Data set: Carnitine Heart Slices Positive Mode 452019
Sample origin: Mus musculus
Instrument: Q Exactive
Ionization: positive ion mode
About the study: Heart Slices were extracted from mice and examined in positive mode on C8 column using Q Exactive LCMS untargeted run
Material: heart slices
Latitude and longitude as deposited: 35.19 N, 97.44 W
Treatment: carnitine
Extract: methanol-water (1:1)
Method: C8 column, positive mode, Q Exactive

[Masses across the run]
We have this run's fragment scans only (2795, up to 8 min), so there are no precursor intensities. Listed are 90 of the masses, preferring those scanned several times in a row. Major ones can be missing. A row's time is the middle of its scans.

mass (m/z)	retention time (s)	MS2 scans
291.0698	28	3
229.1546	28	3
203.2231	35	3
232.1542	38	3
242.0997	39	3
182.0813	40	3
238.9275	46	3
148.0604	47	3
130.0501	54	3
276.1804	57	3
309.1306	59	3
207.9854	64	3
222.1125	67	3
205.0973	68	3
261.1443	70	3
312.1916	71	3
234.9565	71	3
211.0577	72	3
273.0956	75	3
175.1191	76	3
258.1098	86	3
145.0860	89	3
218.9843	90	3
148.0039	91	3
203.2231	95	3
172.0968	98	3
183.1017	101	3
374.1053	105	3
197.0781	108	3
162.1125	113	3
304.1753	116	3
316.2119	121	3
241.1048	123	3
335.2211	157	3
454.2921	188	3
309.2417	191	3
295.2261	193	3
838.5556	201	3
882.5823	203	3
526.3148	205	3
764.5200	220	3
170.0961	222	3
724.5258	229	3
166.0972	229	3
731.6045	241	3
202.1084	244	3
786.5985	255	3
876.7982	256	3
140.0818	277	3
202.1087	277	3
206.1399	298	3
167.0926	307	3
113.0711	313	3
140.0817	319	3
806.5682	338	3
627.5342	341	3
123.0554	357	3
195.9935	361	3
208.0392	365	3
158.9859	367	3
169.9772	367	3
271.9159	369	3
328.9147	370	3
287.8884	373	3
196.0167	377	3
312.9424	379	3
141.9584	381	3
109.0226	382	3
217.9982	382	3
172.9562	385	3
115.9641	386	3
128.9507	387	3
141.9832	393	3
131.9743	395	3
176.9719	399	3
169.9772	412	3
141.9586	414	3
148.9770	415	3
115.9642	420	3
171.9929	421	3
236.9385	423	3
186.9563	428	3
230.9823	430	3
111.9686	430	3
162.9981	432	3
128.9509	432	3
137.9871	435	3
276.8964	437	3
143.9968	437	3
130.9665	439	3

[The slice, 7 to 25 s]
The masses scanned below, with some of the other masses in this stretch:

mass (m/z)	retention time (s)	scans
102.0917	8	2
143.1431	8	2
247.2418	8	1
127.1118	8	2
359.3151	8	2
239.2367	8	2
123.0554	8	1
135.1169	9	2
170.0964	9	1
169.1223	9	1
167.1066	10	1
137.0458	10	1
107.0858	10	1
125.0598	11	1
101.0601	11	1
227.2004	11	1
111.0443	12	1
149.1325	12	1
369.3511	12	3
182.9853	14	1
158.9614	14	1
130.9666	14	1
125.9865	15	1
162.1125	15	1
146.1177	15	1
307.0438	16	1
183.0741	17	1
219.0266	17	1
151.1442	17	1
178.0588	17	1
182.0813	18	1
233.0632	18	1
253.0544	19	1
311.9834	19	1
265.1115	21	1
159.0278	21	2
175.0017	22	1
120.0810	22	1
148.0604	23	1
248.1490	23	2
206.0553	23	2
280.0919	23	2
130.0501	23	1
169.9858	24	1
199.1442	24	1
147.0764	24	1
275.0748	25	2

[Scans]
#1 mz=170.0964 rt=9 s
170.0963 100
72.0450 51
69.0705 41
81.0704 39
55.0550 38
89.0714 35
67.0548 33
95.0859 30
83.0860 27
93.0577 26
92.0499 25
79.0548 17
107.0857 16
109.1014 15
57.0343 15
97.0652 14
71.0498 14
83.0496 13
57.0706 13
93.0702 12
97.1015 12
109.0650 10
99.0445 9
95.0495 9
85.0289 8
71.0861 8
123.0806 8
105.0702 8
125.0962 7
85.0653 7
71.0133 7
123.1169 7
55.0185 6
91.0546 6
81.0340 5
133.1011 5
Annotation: Ion formula C12H12N+; adduct and structure open.

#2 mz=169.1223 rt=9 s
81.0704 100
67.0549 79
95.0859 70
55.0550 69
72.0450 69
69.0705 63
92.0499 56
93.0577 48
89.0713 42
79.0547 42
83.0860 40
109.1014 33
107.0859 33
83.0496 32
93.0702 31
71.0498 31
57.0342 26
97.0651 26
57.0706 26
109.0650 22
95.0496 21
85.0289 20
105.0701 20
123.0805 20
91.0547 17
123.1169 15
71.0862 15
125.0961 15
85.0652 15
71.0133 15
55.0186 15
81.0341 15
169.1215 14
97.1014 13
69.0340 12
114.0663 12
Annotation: Ion formula C10H17O2+; adduct and structure open.
Peak assignments:
  55.0186 C3H3O+
  55.0550 C4H7+
  57.0342 C3H5O+
  57.0706 C4H9+
  67.0549 C5H7+
  69.0340 C4H5O+
  69.0705 C5H9+
  71.0133 C3H3O2+ (C7H14 lost)
  71.0498 C4H7O+ (C6H10O lost)
  71.0862 C5H11+ (C5H6O2 lost)
  79.0547 C6H7+ (C4H10O2 lost)
  81.0341 C5H5O+ (C5H12O lost)
  81.0704 C6H9+ (C4H8O2 lost)
  83.0496 C5H7O+ (C5H10O lost)
  83.0860 C6H11+ (C4H6O2 lost)
  85.0289 C4H5O2+ (C6H12 lost)
  85.0652 C5H9O+ (C5H8O lost)
  91.0547 C7H7+
  93.0702 C7H9+ (C3H8O2 lost)
  95.0496 C6H7O+ (C4H10O lost)
  95.0859 C7H11+ (C3H6O2 lost)
  97.0651 C6H9O+ (C4H8O lost)
  97.1014 C7H13+ (C3H4O2 lost)
  105.0701 C8H9+
  107.0859 C8H11+ (C2H6O2 lost)
  109.0650 C7H9O+ (C3H8O lost)
  109.1014 C8H13+ (C2H4O2 lost)
  123.0805 C8H11O+ (C2H6O lost)
  123.1169 C9H15+ (CH2O2 lost)
  125.0961 C8H13O+ (C2H4O lost)
  169.1215 C10H17O2+ (precursor)

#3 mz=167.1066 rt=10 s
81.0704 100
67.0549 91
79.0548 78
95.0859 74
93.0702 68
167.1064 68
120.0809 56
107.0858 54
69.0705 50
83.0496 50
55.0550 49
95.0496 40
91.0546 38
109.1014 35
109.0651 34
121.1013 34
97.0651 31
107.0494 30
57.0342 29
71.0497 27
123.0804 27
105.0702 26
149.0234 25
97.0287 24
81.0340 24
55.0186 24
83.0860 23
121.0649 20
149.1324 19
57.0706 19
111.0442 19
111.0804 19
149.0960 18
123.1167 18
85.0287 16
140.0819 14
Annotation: Mass differences fit CH2O2 to 121.1013, C2H6O to 121.0649, C4H8 to 111.0442, C2H4O2 to 107.0858. Low-mass fragments fit 140.0819 C6H10N3O+, 123.1167 C9H15+, 121.1013 C9H13+, 120.0809 C8H10N+, 111.0442 C6H7O2+, 109.1014 C8H13+, 109.0651 C7H9O+, 107.0858 C8H11+, 107.0494 C7H7O+, 105.0702 C8H9+, 97.0651 C6H9O+, 97.0287 C5H5O2+, 95.0859 C7H11+, 95.0496 C6H7O+, 93.0702 C7H9+, 91.0546 C7H7+, 85.0287 C4H5O2+, 83.0860 C6H11+, 83.0496 C5H7O+, 81.0704 C6H9+, 81.0340 C5H5O+, 79.0548 C6H7+, 71.0497 C4H7O+, 69.0705 C5H9+, 67.0549 C5H7+, 57.0706 C4H9+, 57.0342 C3H5O+, 55.0550 C4H7+, 55.0186 C3H3O+.

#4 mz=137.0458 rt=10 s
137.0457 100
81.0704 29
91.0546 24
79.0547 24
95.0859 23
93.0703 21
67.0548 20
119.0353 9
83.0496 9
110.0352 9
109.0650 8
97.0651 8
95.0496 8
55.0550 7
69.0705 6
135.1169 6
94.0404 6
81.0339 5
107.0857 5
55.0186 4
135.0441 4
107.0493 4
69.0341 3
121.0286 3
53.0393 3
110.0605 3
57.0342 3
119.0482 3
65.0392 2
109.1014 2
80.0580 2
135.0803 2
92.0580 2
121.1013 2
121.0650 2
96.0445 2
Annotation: Ion formula C5H5N4O+; adduct and structure open. Much of the strong signal is not assigned to this ion.

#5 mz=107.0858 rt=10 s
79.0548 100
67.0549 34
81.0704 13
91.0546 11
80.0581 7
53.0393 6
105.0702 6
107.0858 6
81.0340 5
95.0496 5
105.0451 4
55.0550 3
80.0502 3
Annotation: Tentative composition C8H11+.
Peak assignments:
  53.0393 C4H5+ (C4H6 lost)
  67.0549 C5H7+ (C3H4 lost)
  79.0548 C6H7+ (C2H4 lost)
  81.0704 C6H9+ (C2H2 lost)
  91.0546 C7H7+ (CH4 lost)
  107.0858 C8H11+ (precursor)

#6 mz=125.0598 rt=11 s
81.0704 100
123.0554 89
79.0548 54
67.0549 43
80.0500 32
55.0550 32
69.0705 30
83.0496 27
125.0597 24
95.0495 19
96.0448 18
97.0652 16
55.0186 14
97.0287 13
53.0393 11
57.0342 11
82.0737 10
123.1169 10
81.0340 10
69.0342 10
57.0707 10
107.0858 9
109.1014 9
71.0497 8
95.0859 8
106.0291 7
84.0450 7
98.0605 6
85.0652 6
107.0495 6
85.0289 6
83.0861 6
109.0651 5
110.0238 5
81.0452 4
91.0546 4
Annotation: Likely formula C7H8O2 ([M+H]+, ion C7H9O2+).
Structure candidates for C7H8O2 [M+H]+, most likely first:
  Gastrodigenin, OCc1ccc(O)cc1 (0.08)
  Methylhydroquinone, Cc1cc(O)ccc1O (0.07)
  3-hydroxybenzyl alcohol, OCc1cccc(O)c1 (0.04)
  Salicyl alcohol, OCc1ccccc1O (0.03)
  something else (0.78)
Peak assignments:
  53.0393 C4H5+ (C3H4O2 lost)
  55.0186 C3H3O+ (C4H6O lost)
  55.0550 C4H7+ (C3H2O2 lost)
  57.0342 C3H5O+ (C4H4O lost)
  67.0549 C5H7+ (C2H2O2 lost)
  69.0342 C4H5O+ (C3H4O lost)
  69.0705 C5H9+ (C2O2 lost)
  71.0497 C4H7O+ (C3H2O lost)
  79.0548 C6H7+ (CH2O2 lost)
  81.0340 C5H5O+ (C2H4O lost)
  81.0704 C6H9+ (CO2 lost)
  83.0496 C5H7O+ (C2H2O lost)
  85.0289 C4H5O2+ (C3H4 lost)
  95.0495 C6H7O+ (CH2O lost)
  97.0287 C5H5O2+ (C2H4 lost)
  97.0652 C6H9O+ (CO lost)
  107.0495 C7H7O+ (H2O lost)
  125.0597 C7H9O2+ (precursor)

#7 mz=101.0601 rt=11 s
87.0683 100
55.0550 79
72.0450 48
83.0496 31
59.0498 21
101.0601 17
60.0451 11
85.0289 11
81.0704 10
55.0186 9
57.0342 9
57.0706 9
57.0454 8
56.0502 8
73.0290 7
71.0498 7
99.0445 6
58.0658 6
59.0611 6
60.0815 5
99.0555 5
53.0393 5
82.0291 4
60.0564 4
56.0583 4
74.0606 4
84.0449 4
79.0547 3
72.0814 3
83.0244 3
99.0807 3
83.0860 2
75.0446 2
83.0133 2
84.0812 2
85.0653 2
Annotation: Ion formula C5H9O2+; adduct and structure open. A better scan would help confirm this.

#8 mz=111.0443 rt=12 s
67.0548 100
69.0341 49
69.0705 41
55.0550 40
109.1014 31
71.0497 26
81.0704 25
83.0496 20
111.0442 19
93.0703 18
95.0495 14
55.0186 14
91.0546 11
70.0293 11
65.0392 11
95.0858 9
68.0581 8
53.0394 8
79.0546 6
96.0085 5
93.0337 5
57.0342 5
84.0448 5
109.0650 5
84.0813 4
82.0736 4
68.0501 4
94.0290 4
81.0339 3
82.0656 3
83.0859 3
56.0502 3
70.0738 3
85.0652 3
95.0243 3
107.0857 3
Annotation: Likely formula C6H6O2 ([M+H]+, ion C6H7O2+).
Structure candidates for C6H6O2 [M+H]+, most likely first:
  Hydroquinone, Oc1ccc(O)cc1 (0.08)
  Catechol, Oc1ccccc1O (0.05)
  Resorcinol, Oc1cccc(O)c1 (0.04)
  something else (0.83)
Peak assignments:
  53.0394 C4H5+ (C2H2O2 lost)
  55.0186 C3H3O+ (C3H4O lost)
  55.0550 C4H7+ (C2O2 lost)
  57.0342 C3H5O+ (C3H2O lost)
  65.0392 C5H5+ (CH2O2 lost)
  67.0548 C5H7+ (CO2 lost)
  69.0341 C4H5O+ (C2H2O lost)
  83.0496 C5H7O+ (CO lost)
  93.0337 C6H5O+ (H2O lost)
  111.0442 C6H7O2+ (precursor)

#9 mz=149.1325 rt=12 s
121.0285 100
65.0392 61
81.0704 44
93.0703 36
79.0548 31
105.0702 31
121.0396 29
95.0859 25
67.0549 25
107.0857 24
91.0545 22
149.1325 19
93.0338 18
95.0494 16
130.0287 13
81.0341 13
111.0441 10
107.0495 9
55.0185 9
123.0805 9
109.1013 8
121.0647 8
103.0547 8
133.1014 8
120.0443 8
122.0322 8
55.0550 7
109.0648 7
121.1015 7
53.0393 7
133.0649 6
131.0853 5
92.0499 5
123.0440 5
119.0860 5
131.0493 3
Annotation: Ion formula C11H17+; adduct and structure open.
Peak assignments:
  53.0393 C4H5+ (C7H12 lost)
  55.0550 C4H7+ (C7H10 lost)
  65.0392 C5H5+ (C6H12 lost)
  67.0549 C5H7+ (C6H10 lost)
  79.0548 C6H7+ (C5H10 lost)
  81.0704 C6H9+ (C5H8 lost)
  91.0545 C7H7+ (C4H10 lost)
  93.0703 C7H9+ (C4H8 lost)
  95.0859 C7H11+ (C4H6 lost)
  105.0702 C8H9+ (C3H8 lost)
  107.0857 C8H11+ (C3H6 lost)
  109.1013 C8H13+ (C3H4 lost)
  119.0860 C9H11+ (C2H6 lost)
  121.1015 C9H13+ (C2H4 lost)
  133.1014 C10H13+ (CH4 lost)
  149.1325 C11H17+ (precursor)

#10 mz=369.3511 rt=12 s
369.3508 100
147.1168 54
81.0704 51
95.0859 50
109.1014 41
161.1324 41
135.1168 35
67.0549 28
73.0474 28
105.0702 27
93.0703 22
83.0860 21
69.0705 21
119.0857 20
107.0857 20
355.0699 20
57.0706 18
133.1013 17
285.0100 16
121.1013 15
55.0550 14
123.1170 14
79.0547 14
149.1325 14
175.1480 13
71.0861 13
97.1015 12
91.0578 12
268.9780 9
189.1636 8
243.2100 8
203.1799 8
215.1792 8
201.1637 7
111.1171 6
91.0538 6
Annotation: Ion formula C27H45+; adduct and structure open.
Structure candidates, most likely first:
  Cholestan-3-One, CC(C)CCCC(C)C1CCC2C3CCC4CC(=O)CCC4(C)C3CCC12C as [M+H-H2O]+ (0.18)
  5-beta-cholestan-3-beta,6-beta-diol, CC(C)CCCC(C)C1CCC2C3CC(O)C4CC(O)CCC4(C)C3CCC12C as [M+H-2H2O]+ (0.07)
  5beta-cholestane-3alpha,7alpha-diol, CC(C)CCCC(C)C1CCC2C3C(O)CC4CC(O)CCC4(C)C3CCC12C as [M+H-2H2O]+ (0.06)
  5alpha-Hydroxycholesterol, CC(C)CCCC(C)C1CCC2C3CCC4(O)CC(O)CCC4(C)C3CCC12C as [M+H-2H2O]+ (0.06)
  CC(C)CCCC(C)C1CCC2C3CCC4CC(O)CC(O)C4(C)C3CCC12C as [M+H-2H2O]+ (0.05)
  something else (0.58)
Peak assignments:
  55.0550 C4H7+
  57.0706 C4H9+
  67.0549 C5H7+
  69.0705 C5H9+
  71.0861 C5H11+
  79.0547 C6H7+
  81.0704 C6H9+
  83.0860 C6H11+
  91.0538 C7H7+
  93.0703 C7H9+
  95.0859 C7H11+
  97.1015 C7H13+
  105.0702 C8H9+
  107.0857 C8H11+
  109.1014 C8H13+
  111.1171 C8H15+
  119.0857 C9H11+
  121.1013 C9H13+
  123.1170 C9H15+
  133.1013 C10H13+
  135.1168 C10H15+
  147.1168 C11H15+
  149.1325 C11H17+
  161.1324 C12H17+
  175.1480 C13H19+
  189.1636 C14H21+
  201.1637 C15H21+
  203.1799 C15H23+
  215.1792 C16H23+
  369.3508 C27H45+ (precursor)

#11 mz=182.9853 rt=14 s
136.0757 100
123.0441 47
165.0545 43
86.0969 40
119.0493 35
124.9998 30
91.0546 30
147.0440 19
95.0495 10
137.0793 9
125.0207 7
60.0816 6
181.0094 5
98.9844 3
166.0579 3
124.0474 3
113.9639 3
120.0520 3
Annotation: Reads as iron adduct ion (FeC5H7N2O2+). A better scan would help confirm this.

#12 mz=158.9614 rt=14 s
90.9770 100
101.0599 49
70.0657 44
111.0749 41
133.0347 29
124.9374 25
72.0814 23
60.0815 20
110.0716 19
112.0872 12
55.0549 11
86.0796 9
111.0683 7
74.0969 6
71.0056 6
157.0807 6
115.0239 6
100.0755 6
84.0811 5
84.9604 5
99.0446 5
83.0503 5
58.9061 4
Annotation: Likely salt cluster ion. A better scan would help confirm this.

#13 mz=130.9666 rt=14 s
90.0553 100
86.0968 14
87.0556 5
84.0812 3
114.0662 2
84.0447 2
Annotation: Reads as iron adduct ion (FeC2H5NO2+). A better scan would help confirm this.

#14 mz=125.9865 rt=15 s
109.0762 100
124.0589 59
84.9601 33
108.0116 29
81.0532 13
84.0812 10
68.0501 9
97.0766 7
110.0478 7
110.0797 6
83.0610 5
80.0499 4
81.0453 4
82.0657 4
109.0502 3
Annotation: Unknown.

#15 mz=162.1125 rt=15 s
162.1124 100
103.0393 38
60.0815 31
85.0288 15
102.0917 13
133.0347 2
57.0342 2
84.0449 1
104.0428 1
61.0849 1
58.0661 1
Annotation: Ion formula C7H16NO3+; adduct and structure open.
Peak assignments:
  57.0342 C3H5O+
  60.0815 C3H10N+
  85.0288 C4H5O2+
  102.0917 C5H12NO+ (C2H4O2 lost)
  103.0393 C4H7O3+ (C3H9N lost)
  162.1124 C7H16NO3+ (precursor)

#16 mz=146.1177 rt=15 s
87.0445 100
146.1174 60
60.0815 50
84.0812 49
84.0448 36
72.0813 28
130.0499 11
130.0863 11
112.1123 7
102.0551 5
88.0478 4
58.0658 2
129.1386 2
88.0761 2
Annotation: Ion formula C7H16NO2+; adduct and structure open.
Peak assignments:
  60.0815 C3H10N+ (C4H6O2 lost)
  72.0813 C4H10N+ (C3H6O2 lost)
  84.0448 C4H6NO+
  84.0812 C5H10N+ (C2H6O2 lost)
  87.0445 C4H7O2+ (C3H9N lost)
  102.0551 C4H8NO2+ (C3H8 lost)
  130.0863 C6H12NO2+ (CH4 lost)
  146.1174 C7H16NO2+ (precursor)

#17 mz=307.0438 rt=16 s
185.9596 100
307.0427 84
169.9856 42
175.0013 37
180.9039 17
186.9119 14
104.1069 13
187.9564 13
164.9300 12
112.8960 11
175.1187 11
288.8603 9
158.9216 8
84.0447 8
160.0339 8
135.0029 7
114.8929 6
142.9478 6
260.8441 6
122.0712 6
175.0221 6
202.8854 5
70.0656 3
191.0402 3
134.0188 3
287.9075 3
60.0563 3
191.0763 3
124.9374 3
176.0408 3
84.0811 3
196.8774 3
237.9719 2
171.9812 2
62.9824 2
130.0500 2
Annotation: Likely inorganic or metal-containing ion.

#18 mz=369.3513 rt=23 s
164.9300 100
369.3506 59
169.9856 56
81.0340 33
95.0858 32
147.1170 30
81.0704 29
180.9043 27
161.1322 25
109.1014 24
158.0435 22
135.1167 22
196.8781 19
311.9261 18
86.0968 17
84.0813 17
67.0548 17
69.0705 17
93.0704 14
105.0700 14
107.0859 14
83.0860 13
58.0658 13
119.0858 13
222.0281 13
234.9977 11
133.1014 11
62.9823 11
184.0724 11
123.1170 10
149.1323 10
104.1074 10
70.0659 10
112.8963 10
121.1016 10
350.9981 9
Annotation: Low-mass fragments fit 161.1322 C12H17+, 149.1323 C11H17+, 147.1170 C11H15+, 135.1167 C10H15+, 133.1014 C10H13+, 123.1170 C9H15+, 121.1016 C9H13+, 119.0858 C9H11+, 109.1014 C8H13+, 107.0859 C8H11+, 105.0700 C8H9+, 104.1074 C5H14NO+, 95.0858 C7H11+, 93.0704 C7H9+, 86.0968 C5H12N+, 84.0813 C5H10N+, 83.0860 C6H11+, 81.0704 C6H9+, 81.0340 C5H5O+, 70.0659 C4H8N+, 69.0705 C5H9+, 67.0548 C5H7+, 58.0658 C3H8N+.

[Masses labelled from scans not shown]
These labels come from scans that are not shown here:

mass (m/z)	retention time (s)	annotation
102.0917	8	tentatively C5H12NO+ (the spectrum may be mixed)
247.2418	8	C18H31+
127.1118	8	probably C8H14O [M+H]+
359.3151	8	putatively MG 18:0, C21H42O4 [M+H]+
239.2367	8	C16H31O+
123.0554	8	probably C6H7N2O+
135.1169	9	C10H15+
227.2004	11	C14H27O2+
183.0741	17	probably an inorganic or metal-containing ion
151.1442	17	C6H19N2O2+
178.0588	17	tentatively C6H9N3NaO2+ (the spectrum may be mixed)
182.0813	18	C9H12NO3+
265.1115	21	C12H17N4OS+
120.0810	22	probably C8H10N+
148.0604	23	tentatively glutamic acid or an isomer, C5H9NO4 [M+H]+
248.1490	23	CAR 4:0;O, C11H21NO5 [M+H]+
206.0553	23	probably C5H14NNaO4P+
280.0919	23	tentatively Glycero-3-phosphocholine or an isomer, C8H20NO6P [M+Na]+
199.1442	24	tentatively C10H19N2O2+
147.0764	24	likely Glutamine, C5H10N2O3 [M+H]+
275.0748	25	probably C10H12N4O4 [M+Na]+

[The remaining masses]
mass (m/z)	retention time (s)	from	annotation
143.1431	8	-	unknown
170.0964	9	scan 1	probably C12H12N+
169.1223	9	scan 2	C10H17O2+
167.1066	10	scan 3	unknown
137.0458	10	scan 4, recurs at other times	probably C5H5N4O+ (the spectrum may be mixed) (perhaps background, or a peak's tail)
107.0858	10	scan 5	tentatively C8H11+
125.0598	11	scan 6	probably C7H8O2 [M+H]+
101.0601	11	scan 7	probably C5H9O2+
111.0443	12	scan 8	probably C6H6O2 [M+H]+
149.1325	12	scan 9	C11H17+
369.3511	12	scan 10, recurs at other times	C27H45+ (perhaps background, or a peak's tail)
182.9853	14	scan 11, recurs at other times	probably an iron adduct ion (perhaps background, or a peak's tail)
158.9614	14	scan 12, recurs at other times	probably a salt cluster ion (perhaps background, or a peak's tail)
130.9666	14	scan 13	probably an iron adduct ion
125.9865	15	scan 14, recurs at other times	unknown (perhaps background, or a peak's tail)
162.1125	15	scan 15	C7H16NO3+
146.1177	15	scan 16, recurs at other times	C7H16NO2+ (perhaps background, or a peak's tail)
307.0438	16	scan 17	probably an inorganic or metal-containing ion
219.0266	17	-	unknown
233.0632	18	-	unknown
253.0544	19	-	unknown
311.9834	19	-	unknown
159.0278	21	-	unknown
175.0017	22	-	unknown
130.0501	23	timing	probably [M+H-NH3]+ of the molecule that gives 147.0764 (likely Glutamine)
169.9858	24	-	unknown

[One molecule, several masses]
- At 24 s, 2 masses probably come from one molecule, likely Glutamine (C5H10N2O3): 147.0764 [M+H]+ and 130.0501 [M+H-NH3]+.